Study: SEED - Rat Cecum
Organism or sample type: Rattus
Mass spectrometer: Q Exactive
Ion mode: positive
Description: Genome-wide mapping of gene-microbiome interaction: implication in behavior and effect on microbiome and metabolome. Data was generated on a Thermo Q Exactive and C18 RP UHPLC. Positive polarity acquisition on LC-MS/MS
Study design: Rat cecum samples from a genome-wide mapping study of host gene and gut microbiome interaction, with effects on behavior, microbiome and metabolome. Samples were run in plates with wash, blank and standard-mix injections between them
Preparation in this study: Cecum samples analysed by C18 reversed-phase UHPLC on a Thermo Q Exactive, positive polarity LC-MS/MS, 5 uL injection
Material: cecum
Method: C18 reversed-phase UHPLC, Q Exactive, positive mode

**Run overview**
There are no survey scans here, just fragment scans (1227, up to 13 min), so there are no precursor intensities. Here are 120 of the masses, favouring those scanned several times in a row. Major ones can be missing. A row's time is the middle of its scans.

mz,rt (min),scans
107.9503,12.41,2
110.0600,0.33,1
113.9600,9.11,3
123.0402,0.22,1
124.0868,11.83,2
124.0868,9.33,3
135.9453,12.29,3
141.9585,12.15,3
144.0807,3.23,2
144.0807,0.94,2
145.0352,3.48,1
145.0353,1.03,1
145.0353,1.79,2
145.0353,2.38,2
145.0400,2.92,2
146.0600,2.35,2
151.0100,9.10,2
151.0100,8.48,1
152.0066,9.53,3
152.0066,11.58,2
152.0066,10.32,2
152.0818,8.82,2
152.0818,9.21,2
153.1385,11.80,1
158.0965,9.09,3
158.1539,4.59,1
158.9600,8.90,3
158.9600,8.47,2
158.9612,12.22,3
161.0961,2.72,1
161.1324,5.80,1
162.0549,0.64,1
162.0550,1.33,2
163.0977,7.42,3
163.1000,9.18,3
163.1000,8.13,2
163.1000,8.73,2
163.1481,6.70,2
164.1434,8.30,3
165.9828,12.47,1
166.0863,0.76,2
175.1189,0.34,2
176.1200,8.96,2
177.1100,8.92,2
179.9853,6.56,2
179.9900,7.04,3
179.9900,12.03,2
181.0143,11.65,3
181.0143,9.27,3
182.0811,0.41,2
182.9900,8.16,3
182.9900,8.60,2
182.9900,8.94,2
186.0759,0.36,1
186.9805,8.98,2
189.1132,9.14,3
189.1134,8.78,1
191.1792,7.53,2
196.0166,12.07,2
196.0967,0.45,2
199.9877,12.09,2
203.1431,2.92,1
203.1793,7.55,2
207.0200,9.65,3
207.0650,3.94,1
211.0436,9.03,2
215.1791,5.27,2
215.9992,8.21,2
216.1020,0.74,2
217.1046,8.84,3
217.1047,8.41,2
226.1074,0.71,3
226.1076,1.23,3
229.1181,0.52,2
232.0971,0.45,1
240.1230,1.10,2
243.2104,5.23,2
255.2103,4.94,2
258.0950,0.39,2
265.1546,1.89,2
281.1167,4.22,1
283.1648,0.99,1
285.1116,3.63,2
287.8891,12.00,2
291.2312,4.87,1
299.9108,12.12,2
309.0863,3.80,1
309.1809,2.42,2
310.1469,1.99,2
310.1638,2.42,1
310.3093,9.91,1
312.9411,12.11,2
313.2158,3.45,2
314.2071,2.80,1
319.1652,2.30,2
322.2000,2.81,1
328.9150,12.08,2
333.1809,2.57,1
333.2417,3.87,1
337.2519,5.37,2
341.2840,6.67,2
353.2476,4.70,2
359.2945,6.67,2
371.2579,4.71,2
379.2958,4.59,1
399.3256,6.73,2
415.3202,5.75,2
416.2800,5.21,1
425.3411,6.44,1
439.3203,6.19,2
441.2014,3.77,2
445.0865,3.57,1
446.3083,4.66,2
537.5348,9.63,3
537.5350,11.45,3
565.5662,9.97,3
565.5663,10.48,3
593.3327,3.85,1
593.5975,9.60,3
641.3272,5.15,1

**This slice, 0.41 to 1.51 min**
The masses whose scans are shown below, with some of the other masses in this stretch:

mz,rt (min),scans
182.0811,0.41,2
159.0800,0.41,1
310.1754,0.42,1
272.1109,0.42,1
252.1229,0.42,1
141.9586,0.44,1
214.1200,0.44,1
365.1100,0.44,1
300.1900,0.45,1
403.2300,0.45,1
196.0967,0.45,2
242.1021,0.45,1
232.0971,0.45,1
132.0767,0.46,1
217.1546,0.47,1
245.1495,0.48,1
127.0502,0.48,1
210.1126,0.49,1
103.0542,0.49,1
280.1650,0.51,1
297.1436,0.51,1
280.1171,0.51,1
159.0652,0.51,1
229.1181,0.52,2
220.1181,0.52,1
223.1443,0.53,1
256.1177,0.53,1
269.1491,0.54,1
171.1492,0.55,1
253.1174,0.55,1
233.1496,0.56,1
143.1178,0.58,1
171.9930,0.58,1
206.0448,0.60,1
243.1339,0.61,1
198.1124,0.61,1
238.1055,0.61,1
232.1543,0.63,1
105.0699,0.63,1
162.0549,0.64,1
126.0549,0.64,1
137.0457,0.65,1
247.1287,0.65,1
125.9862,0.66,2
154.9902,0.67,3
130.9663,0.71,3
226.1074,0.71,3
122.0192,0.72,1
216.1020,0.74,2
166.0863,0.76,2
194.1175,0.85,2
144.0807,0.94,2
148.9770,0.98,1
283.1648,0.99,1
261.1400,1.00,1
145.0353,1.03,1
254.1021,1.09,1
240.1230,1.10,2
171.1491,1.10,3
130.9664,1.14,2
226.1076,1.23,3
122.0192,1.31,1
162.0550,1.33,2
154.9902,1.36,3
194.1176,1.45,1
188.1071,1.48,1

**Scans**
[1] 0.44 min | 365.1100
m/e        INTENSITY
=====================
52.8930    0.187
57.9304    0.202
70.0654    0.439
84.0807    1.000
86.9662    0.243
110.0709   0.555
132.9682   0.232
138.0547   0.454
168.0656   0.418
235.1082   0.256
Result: Small ions: 168.0656 C8H10NO3+, 138.0547 C7H8NO2+, 110.0709 C5H8N3+, 84.0807 C5H10N+, 70.0654 C4H8N+. Formula: undetermined. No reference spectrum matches.

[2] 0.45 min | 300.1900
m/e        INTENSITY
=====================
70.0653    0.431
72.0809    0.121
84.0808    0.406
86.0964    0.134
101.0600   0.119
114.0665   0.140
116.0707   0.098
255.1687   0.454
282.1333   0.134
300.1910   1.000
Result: Losses from the precursor: CH3NO to 255.1687. Small ions: 101.0600 C5H9O2+, 86.0964 C5H12N+, 84.0808 C5H10N+, 72.0809 C4H10N+, 70.0653 C4H8N+. Formula: undetermined. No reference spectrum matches.

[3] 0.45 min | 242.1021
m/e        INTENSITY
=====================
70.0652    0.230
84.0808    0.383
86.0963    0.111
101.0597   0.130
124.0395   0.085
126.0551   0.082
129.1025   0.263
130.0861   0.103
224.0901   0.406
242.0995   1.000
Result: Small ions: 130.0861 C6H12NO2+, 101.0597 C5H9O2+, 86.0963 C5H12N+, 84.0808 C5H10N+, 70.0652 C4H8N+. Formula: undetermined. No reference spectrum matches.

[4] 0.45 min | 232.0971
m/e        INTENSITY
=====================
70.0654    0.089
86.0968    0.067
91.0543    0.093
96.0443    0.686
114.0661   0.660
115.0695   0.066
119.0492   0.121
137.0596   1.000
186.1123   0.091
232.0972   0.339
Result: Ion formula probably C13H14NO3+. Estimated probability 0.58.
Possible structures for C13H14NO3 [M]+ (probability): Oc1ccc[n+](CCc2ccc(O)c(O)c2)c1 (in silico) 0.18; not listed 0.82

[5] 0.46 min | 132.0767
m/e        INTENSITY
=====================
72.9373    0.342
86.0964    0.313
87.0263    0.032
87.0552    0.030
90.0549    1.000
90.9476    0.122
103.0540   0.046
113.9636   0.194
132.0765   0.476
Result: Likely Creatine, CN(CC(=O)O)C(=N)N (C4H9N3O2, [M+H]+). Estimated probability 0.87. Likely class: Carboxylic acids and derivatives.
Possible structures for C4H9N3O2 [M+H]+ (probability): Creatine, CN(CC(=O)O)C(=N)N 0.87; not listed 0.13

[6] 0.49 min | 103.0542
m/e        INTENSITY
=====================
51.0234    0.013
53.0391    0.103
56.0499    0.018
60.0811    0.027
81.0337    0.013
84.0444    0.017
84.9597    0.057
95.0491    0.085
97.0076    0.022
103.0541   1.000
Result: Ion formula C8H7+; adduct and structure open. This scan alone may not settle the call.

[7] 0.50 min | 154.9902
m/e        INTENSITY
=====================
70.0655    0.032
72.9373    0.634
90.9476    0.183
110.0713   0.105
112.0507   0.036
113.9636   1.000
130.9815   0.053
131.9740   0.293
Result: Reads as inorganic or metal-containing ion. Estimated probability 0.80.

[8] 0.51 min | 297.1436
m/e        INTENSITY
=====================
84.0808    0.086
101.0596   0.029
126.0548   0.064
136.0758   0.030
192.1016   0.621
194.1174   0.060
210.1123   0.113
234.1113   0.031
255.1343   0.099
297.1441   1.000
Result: Losses from the precursor: C2H2O to 255.1343. Likely formula C14H20N2O5 ([M+H]+, ion C14H21N2O5+). Estimated probability 0.87. Likely class: Carboxylic acids and derivatives. This scan alone may not settle the call.
Possible structures for C14H20N2O5 [M+H]+ (probability): CC(=O)NC(CCCCn1cc(O)c(=O)cc1C)C(=O)O (in silico) 0.06; CC(=O)NC(CCCCn1ccc(=O)c(O)c1C)C(=O)O (in silico) 0.04; CC(=O)NC(CCCCNCC(=O)c1ccco1)C(=O)O (in silico) 0.03; not listed 0.87

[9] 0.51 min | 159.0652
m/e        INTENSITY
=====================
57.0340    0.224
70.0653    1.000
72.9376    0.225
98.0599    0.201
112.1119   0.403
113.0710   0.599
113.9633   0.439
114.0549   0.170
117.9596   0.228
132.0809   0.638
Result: Small ions: 114.0549 C5H8NO2+, 113.0710 C5H9N2O+, 98.0599 C5H8NO+, 57.0340 C3H5O+. Formula: undetermined. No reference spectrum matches.

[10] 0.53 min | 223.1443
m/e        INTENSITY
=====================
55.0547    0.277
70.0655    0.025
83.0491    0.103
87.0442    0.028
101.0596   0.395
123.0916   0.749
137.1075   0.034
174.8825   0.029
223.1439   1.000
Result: Ion formula probably C12H19N2O2+. This scan alone may not settle the call. Estimated probability 0.84.

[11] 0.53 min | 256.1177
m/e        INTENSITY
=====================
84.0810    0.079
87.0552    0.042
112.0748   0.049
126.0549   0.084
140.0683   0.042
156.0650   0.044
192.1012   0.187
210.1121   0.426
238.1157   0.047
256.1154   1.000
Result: Losses from the precursor: CH2O2 to 210.1121, CH2O2 + H2O to 192.1012. Formula candidates: C12H18NO5+, score 0.95. If right, neutral C12H17NO5, [M+H]+. Under C12H18NO5+: peaks explained: 210.1121 C11H16NO3+, 192.1012 C11H14NO2+. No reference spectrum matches.

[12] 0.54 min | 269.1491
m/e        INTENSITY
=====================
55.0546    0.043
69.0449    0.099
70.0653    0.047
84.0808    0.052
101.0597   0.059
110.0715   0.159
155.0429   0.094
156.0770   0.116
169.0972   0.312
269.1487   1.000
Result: Ion formula probably C13H21N2O4+. This ion alone may not settle the call. Estimated probability 0.90.

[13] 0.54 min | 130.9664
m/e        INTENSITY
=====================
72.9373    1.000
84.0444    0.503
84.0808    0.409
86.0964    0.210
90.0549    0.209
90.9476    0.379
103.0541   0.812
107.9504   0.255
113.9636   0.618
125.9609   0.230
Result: Likely iron adduct ion: FeC2H5NO2+. Estimated probability 0.97.

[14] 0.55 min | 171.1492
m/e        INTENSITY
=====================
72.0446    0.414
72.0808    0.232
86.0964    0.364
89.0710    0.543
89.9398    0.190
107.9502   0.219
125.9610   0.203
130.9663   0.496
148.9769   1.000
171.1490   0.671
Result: Fragments: 89.0710 C3H9N2O+, 72.0446 C3H6NO+. Ion formula probably C9H19N2O+.

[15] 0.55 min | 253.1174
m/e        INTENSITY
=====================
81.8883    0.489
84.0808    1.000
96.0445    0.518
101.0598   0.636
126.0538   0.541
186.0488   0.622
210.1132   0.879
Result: Ion formula probably C12H17N2O4+. This scan alone may not settle the call. Estimated probability 0.83.
Possible structures for C12H16N2O4 [M+H]+ (probability): 3-methyl-2-[(2-pyridin-3-yloxyacetyl)amino]butanoic acid, CC(C)C(NC(=O)COc1cccnc1)C(=O)O 0.12; not listed 0.88

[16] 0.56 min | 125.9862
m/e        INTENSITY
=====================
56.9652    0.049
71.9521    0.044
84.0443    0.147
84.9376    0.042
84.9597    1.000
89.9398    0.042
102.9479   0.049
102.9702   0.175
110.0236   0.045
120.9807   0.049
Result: Likely calcium adduct ion: CaC3H4NO2+. Estimated probability 0.65.

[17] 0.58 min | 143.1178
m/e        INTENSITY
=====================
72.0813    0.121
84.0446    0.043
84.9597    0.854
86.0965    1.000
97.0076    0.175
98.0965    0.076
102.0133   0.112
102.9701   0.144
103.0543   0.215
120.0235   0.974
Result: Fragments: 98.0965 C6H12N+, 86.0965 C5H12N+, 84.0446 C4H6NO+, 72.0813 C4H10N+. Likely formula C7H14N2O ([M+H]+, ion C7H15N2O+). Much of the strong signal is not assigned to this ion.

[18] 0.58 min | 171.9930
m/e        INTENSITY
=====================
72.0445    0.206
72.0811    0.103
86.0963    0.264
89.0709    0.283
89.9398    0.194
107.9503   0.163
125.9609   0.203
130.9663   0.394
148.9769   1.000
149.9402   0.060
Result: Reads as inorganic or metal-containing ion. Estimated probability 0.80.

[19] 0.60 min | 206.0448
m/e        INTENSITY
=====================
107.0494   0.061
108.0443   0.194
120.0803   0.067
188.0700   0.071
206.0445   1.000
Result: Fragment formulas: 108.0443 C6H6NO+, 107.0494 C7H7O+. Ion formula probably C10H8NO4+. Estimated probability 0.59.

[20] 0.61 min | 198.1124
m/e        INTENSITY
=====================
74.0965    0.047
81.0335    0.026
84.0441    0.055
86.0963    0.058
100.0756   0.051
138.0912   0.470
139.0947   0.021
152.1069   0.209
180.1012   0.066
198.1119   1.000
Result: Assigned ions: 180.1012 C10H14NO2+, 152.1069 C9H14NO+, 138.0912 C8H12NO+, 86.0963 C5H12N+. Ion formula C10H16NO3+; adduct and structure open. Estimated probability 1.00.

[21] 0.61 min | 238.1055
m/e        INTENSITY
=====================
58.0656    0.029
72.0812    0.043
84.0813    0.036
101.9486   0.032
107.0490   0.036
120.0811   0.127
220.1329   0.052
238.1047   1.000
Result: Small ions: 107.0490 C7H7O+, 72.0812 C4H10N+, 58.0656 C3H8N+. Formula: undetermined. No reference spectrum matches.

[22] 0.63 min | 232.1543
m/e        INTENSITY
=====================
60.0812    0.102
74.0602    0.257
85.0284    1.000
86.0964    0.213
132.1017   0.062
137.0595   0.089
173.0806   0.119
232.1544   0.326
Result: Assigned ions: 173.0806 C8H13O4+, 86.0964 C5H12N+, 85.0284 C4H5O2+, 74.0602 C3H8NO+. acylcarnitine; CAR 4:0; C11H21NO4; [M+H]+.

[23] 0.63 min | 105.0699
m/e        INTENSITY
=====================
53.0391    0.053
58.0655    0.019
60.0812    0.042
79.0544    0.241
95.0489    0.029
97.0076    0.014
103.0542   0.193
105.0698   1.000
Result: Fragment formulas: 79.0544 C6H7+, 53.0391 C4H5+. Ion formula C8H9+; adduct and structure open. Estimated probability 1.00.

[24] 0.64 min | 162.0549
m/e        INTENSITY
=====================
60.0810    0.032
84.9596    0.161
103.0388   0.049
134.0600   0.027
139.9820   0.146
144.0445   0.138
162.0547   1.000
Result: Losses from the precursor: H2O to 144.0445, CO to 134.0600. Fragment formulas: 144.0445 C9H6NO+, 134.0600 C8H8NO+. Ion formula C9H8NO2+; adduct and structure open.

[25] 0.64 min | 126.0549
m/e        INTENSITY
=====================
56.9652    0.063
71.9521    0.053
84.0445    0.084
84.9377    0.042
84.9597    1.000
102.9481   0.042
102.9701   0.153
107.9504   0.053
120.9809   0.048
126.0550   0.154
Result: Ion formula C6H8NO2+; adduct and structure open. This scan alone may not settle the call. Much of the strong signal is not assigned to this ion.

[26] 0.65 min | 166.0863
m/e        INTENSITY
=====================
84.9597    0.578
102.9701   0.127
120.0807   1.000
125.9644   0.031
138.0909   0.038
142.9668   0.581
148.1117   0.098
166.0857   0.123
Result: Losses from the precursor: CH2O2 to 120.0807. Likely Phenylalanine, NC(Cc1ccccc1)C(=O)O (C9H11NO2, [M+H]+). Much of the strong signal is not assigned to this ion.

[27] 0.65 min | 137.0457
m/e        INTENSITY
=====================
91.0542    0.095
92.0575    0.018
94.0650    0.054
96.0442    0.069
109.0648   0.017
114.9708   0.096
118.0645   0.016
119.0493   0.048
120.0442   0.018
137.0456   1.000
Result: Ion formula C5H5N4O+; adduct and structure open.

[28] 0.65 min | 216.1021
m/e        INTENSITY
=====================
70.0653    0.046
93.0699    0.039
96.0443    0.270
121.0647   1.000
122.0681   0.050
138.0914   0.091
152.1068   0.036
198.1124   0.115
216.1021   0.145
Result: Fragment formulas: 121.0647 C8H9O+, 96.0443 C5H6NO+, 70.0653 C4H8N+. Ion formula probably C13H14NO2+. Estimated probability 0.88.

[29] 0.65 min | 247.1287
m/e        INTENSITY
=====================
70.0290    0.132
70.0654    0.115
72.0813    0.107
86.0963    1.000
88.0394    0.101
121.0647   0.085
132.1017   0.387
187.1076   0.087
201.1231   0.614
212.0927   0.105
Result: Fragment formulas: 201.1231 C9H17N2O3+, 132.1017 C6H14NO2+, 86.0963 C5H12N+, 70.0290 C3H4NO+. Likely formula C10H18N2O5 ([M+H]+, ion C10H19N2O5+). Estimated probability 0.96.
Possible structures for C10H18N2O5 [M+H]+ (probability): beta-Aspartylleucine, CC(C)CC(NC(=O)CC(N)C(=O)O)C(=O)O 0.43; Asp-Ile, CCC(C)C(NC(=O)C(N)CC(=O)O)C(=O)O 0.03; not listed 0.54

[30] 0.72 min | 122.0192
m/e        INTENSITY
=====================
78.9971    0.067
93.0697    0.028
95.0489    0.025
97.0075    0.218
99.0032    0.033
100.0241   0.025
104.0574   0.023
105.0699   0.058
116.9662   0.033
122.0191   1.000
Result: Formula: undetermined. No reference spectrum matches.

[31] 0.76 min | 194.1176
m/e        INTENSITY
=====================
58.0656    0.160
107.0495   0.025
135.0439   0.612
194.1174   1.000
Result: Losses from the precursor: C3H9N to 135.0439. Peaks explained: 135.0439 C8H7O2+, 58.0656 C3H8N+. [M]+ of C11H16NO2; best candidate, uncertain: (4-carboxyphenyl)methyl-trimethylazanium, C[N+](C)(C)Cc1ccc(C(=O)O)cc1. Estimated probability 0.58.
Possible structures for C11H16NO2 [M]+ (probability): (4-carboxyphenyl)methyl-trimethylazanium, C[N+](C)(C)Cc1ccc(C(=O)O)cc1 0.58; (3-carboxyphenyl)methyl-trimethylazanium, C[N+](C)(C)Cc1cccc(C(=O)O)c1 0.06; not listed 0.36

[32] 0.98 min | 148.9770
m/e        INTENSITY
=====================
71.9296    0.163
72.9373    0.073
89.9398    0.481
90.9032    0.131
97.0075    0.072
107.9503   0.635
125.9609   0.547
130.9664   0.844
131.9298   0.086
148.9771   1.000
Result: Reads as inorganic or metal-containing ion. Estimated probability 0.80.

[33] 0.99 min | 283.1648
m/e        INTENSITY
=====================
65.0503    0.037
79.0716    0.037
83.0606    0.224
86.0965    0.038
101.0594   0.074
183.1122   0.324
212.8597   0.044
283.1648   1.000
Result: Ion formula probably C14H23N2O4+. This scan alone may not settle the call. Estimated probability 0.70.

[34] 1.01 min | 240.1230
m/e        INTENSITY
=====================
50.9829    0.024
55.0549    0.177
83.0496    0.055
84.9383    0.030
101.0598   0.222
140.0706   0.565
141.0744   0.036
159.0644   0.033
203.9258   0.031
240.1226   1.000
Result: Fragments: 140.0706 C7H10NO2+, 101.0598 C5H9O2+. Ion formula C12H18NO4+; adduct and structure open. Estimated probability 0.99.
Possible structures for C12H17NO4 [M+H]+ (probability): CCc1c(O)c(=O)ccn1CCCCC(=O)O (in silico) 0.17; not listed 0.83

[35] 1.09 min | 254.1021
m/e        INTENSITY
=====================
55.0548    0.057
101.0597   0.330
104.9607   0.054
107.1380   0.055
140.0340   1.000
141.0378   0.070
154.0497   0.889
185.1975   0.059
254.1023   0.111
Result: Fragment formulas: 154.0497 C7H8NO3+, 140.0340 C6H6NO3+, 101.0597 C5H9O2+, 55.0548 C4H7+. Ion formula C12H16NO5+; adduct and structure open. Estimated probability 0.99. Likely class: Pyridines and derivatives.

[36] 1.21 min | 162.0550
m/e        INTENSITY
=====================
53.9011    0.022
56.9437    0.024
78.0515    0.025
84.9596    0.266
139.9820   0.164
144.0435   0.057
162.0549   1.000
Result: Losses from the precursor: H2O to 144.0435. Ion formula probably C9H8NO2+.

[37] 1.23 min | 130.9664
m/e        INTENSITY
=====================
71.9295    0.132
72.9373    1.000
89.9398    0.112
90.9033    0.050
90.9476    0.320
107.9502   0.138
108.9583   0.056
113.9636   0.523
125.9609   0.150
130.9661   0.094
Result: Reads as inorganic or metal-containing ion. Estimated probability 0.80.

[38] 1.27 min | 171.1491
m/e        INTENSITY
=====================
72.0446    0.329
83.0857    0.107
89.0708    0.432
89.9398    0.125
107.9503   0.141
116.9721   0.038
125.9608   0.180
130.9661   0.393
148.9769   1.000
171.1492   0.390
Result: Assigned product ions: 89.0708 C3H9N2O+, 83.0857 C6H11+, 72.0446 C3H6NO+. Ion formula probably C9H19N2O+. Much of the strong signal is not assigned to this ion.

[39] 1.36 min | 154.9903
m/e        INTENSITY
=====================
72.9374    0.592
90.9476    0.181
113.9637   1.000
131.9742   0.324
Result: Reads as inorganic or metal-containing ion. Estimated probability 0.80.

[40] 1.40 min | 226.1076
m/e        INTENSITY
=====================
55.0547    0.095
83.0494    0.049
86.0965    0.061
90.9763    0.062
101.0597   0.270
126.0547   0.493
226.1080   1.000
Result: Assigned product ions: 126.0547 C6H8NO2+, 101.0597 C5H9O2+, 86.0965 C5H12N+, 55.0547 C4H7+. Ion formula probably C11H16NO4+. Estimated probability 0.63.
Possible structures for C11H15NO4 [M+H]+ (probability): 5-(3-hydroxy-2-methyl-4-oxo-1-pyridinyl)pentanoic acid, Cc1c(O)c(=O)ccn1CCCCC(=O)O 0.35; not listed 0.65

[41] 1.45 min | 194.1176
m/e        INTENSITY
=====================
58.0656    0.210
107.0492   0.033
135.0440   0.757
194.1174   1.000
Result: Losses from the precursor: C3H9N to 135.0440. Fragments: 135.0440 C8H7O2+, 107.0492 C7H7O+, 58.0656 C3H8N+. [M]+ of C11H16NO2; best candidate, uncertain: (4-carboxyphenyl)methyl-trimethylazanium, C[N+](C)(C)Cc1ccc(C(=O)O)cc1. Estimated probability 0.58.
Possible structures for C11H16NO2 [M]+ (probability): (4-carboxyphenyl)methyl-trimethylazanium, C[N+](C)(C)Cc1ccc(C(=O)O)cc1 0.58; (3-carboxyphenyl)methyl-trimethylazanium, C[N+](C)(C)Cc1cccc(C(=O)O)c1 0.06; not listed 0.36

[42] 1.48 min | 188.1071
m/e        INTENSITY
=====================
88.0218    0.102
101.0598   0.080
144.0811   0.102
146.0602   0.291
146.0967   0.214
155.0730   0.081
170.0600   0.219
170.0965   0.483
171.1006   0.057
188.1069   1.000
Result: Fragment formulas: 170.0965 C12H12N+, 146.0967 C10H12N+, 146.0602 C9H8NO+, 144.0811 C10H10N+. Ion formula C12H14NO+; adduct and structure open. Estimated probability 1.00.

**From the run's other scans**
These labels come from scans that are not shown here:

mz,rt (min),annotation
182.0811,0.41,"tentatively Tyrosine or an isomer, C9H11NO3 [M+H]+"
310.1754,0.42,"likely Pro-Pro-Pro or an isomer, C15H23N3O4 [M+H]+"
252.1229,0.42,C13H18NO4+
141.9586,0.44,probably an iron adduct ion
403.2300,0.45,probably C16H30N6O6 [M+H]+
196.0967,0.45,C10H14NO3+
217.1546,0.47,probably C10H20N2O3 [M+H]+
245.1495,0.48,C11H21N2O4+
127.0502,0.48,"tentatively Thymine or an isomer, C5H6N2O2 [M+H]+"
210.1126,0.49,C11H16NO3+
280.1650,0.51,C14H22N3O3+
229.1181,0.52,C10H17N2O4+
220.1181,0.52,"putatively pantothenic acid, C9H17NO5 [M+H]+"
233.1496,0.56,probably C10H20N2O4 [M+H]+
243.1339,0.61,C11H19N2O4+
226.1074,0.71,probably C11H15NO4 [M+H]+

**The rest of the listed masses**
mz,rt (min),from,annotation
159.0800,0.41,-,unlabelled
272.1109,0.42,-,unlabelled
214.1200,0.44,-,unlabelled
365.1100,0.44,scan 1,unlabelled
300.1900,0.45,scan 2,unlabelled
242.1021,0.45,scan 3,unlabelled
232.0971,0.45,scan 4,tentatively C13H14NO3+
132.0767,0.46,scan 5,"likely Creatine, C4H9N3O2 [M+H]+"
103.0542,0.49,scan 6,probably C8H7+
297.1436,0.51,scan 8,probably C14H20N2O5 [M+H]+
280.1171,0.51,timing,probably [M+H-NH3]+ of the molecule that gives 297.1436 (C14H20N2O5)
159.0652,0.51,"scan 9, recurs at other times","unlabelled (perhaps background, or a peak's tail)"
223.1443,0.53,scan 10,tentatively C12H19N2O2+
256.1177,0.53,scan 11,unlabelled
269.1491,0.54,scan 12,tentatively C13H21N2O4+
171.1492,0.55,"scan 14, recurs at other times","tentatively C9H19N2O+ (perhaps background, or a peak's tail)"
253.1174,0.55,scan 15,tentatively C12H17N2O4+
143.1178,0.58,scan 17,probably C7H14N2O [M+H]+ (the spectrum may be mixed)
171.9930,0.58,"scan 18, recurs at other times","probably an inorganic or metal-containing ion (perhaps background, or a peak's tail)"
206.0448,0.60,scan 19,tentatively C10H8NO4+
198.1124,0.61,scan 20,C10H16NO3+
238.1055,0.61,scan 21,unlabelled
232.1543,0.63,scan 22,"CAR 4:0, C11H21NO4 [M+H]+"
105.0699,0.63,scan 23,C8H9+
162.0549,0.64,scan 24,probably C9H8NO2+
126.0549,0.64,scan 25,probably C6H8NO2+ (the spectrum may be mixed)
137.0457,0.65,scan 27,probably C5H5N4O+
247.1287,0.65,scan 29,probably C10H18N2O5 [M+H]+
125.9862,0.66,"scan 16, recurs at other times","probably a calcium adduct ion (perhaps background, or a peak's tail)"
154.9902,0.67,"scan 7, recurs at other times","probably an inorganic or metal-containing ion (perhaps background, or a peak's tail)"
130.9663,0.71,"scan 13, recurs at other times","probably an iron adduct ion (perhaps background, or a peak's tail)"
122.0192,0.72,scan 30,unlabelled
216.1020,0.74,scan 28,tentatively C13H14NO2+
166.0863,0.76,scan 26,"likely Phenylalanine, C9H11NO2 [M+H]+ (the spectrum may be mixed)"
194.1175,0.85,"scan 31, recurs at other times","tentatively (4-carboxyphenyl)methyl-trimethylazanium, C11H16NO2 [M]+, usually a lab contaminant (perhaps background, or a peak's tail)"
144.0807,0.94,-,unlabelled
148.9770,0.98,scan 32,probably an inorganic or metal-containing ion
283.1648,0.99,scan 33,tentatively C14H23N2O4+
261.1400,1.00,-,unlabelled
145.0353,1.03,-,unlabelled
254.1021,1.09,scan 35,C12H16NO5+
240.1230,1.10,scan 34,C12H18NO4+
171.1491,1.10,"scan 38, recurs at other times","tentatively C9H19N2O+ (the spectrum may be mixed) (perhaps background, or a peak's tail)"
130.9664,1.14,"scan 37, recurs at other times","probably an inorganic or metal-containing ion (perhaps background, or a peak's tail)"
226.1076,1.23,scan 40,tentatively C11H16NO4+
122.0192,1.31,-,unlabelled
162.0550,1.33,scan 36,tentatively C9H8NO2+
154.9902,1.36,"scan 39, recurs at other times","probably an inorganic or metal-containing ion (perhaps background, or a peak's tail)"
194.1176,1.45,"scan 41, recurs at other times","tentatively (4-carboxyphenyl)methyl-trimethylazanium, C11H16NO2 [M]+, usually a lab contaminant (perhaps background, or a peak's tail)"
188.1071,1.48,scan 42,C12H14NO+

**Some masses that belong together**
- At 0.51 min, 2 masses probably come from one molecule, C14H20N2O5: 297.1436 [M+H]+ and 280.1171 [M+H-NH3]+.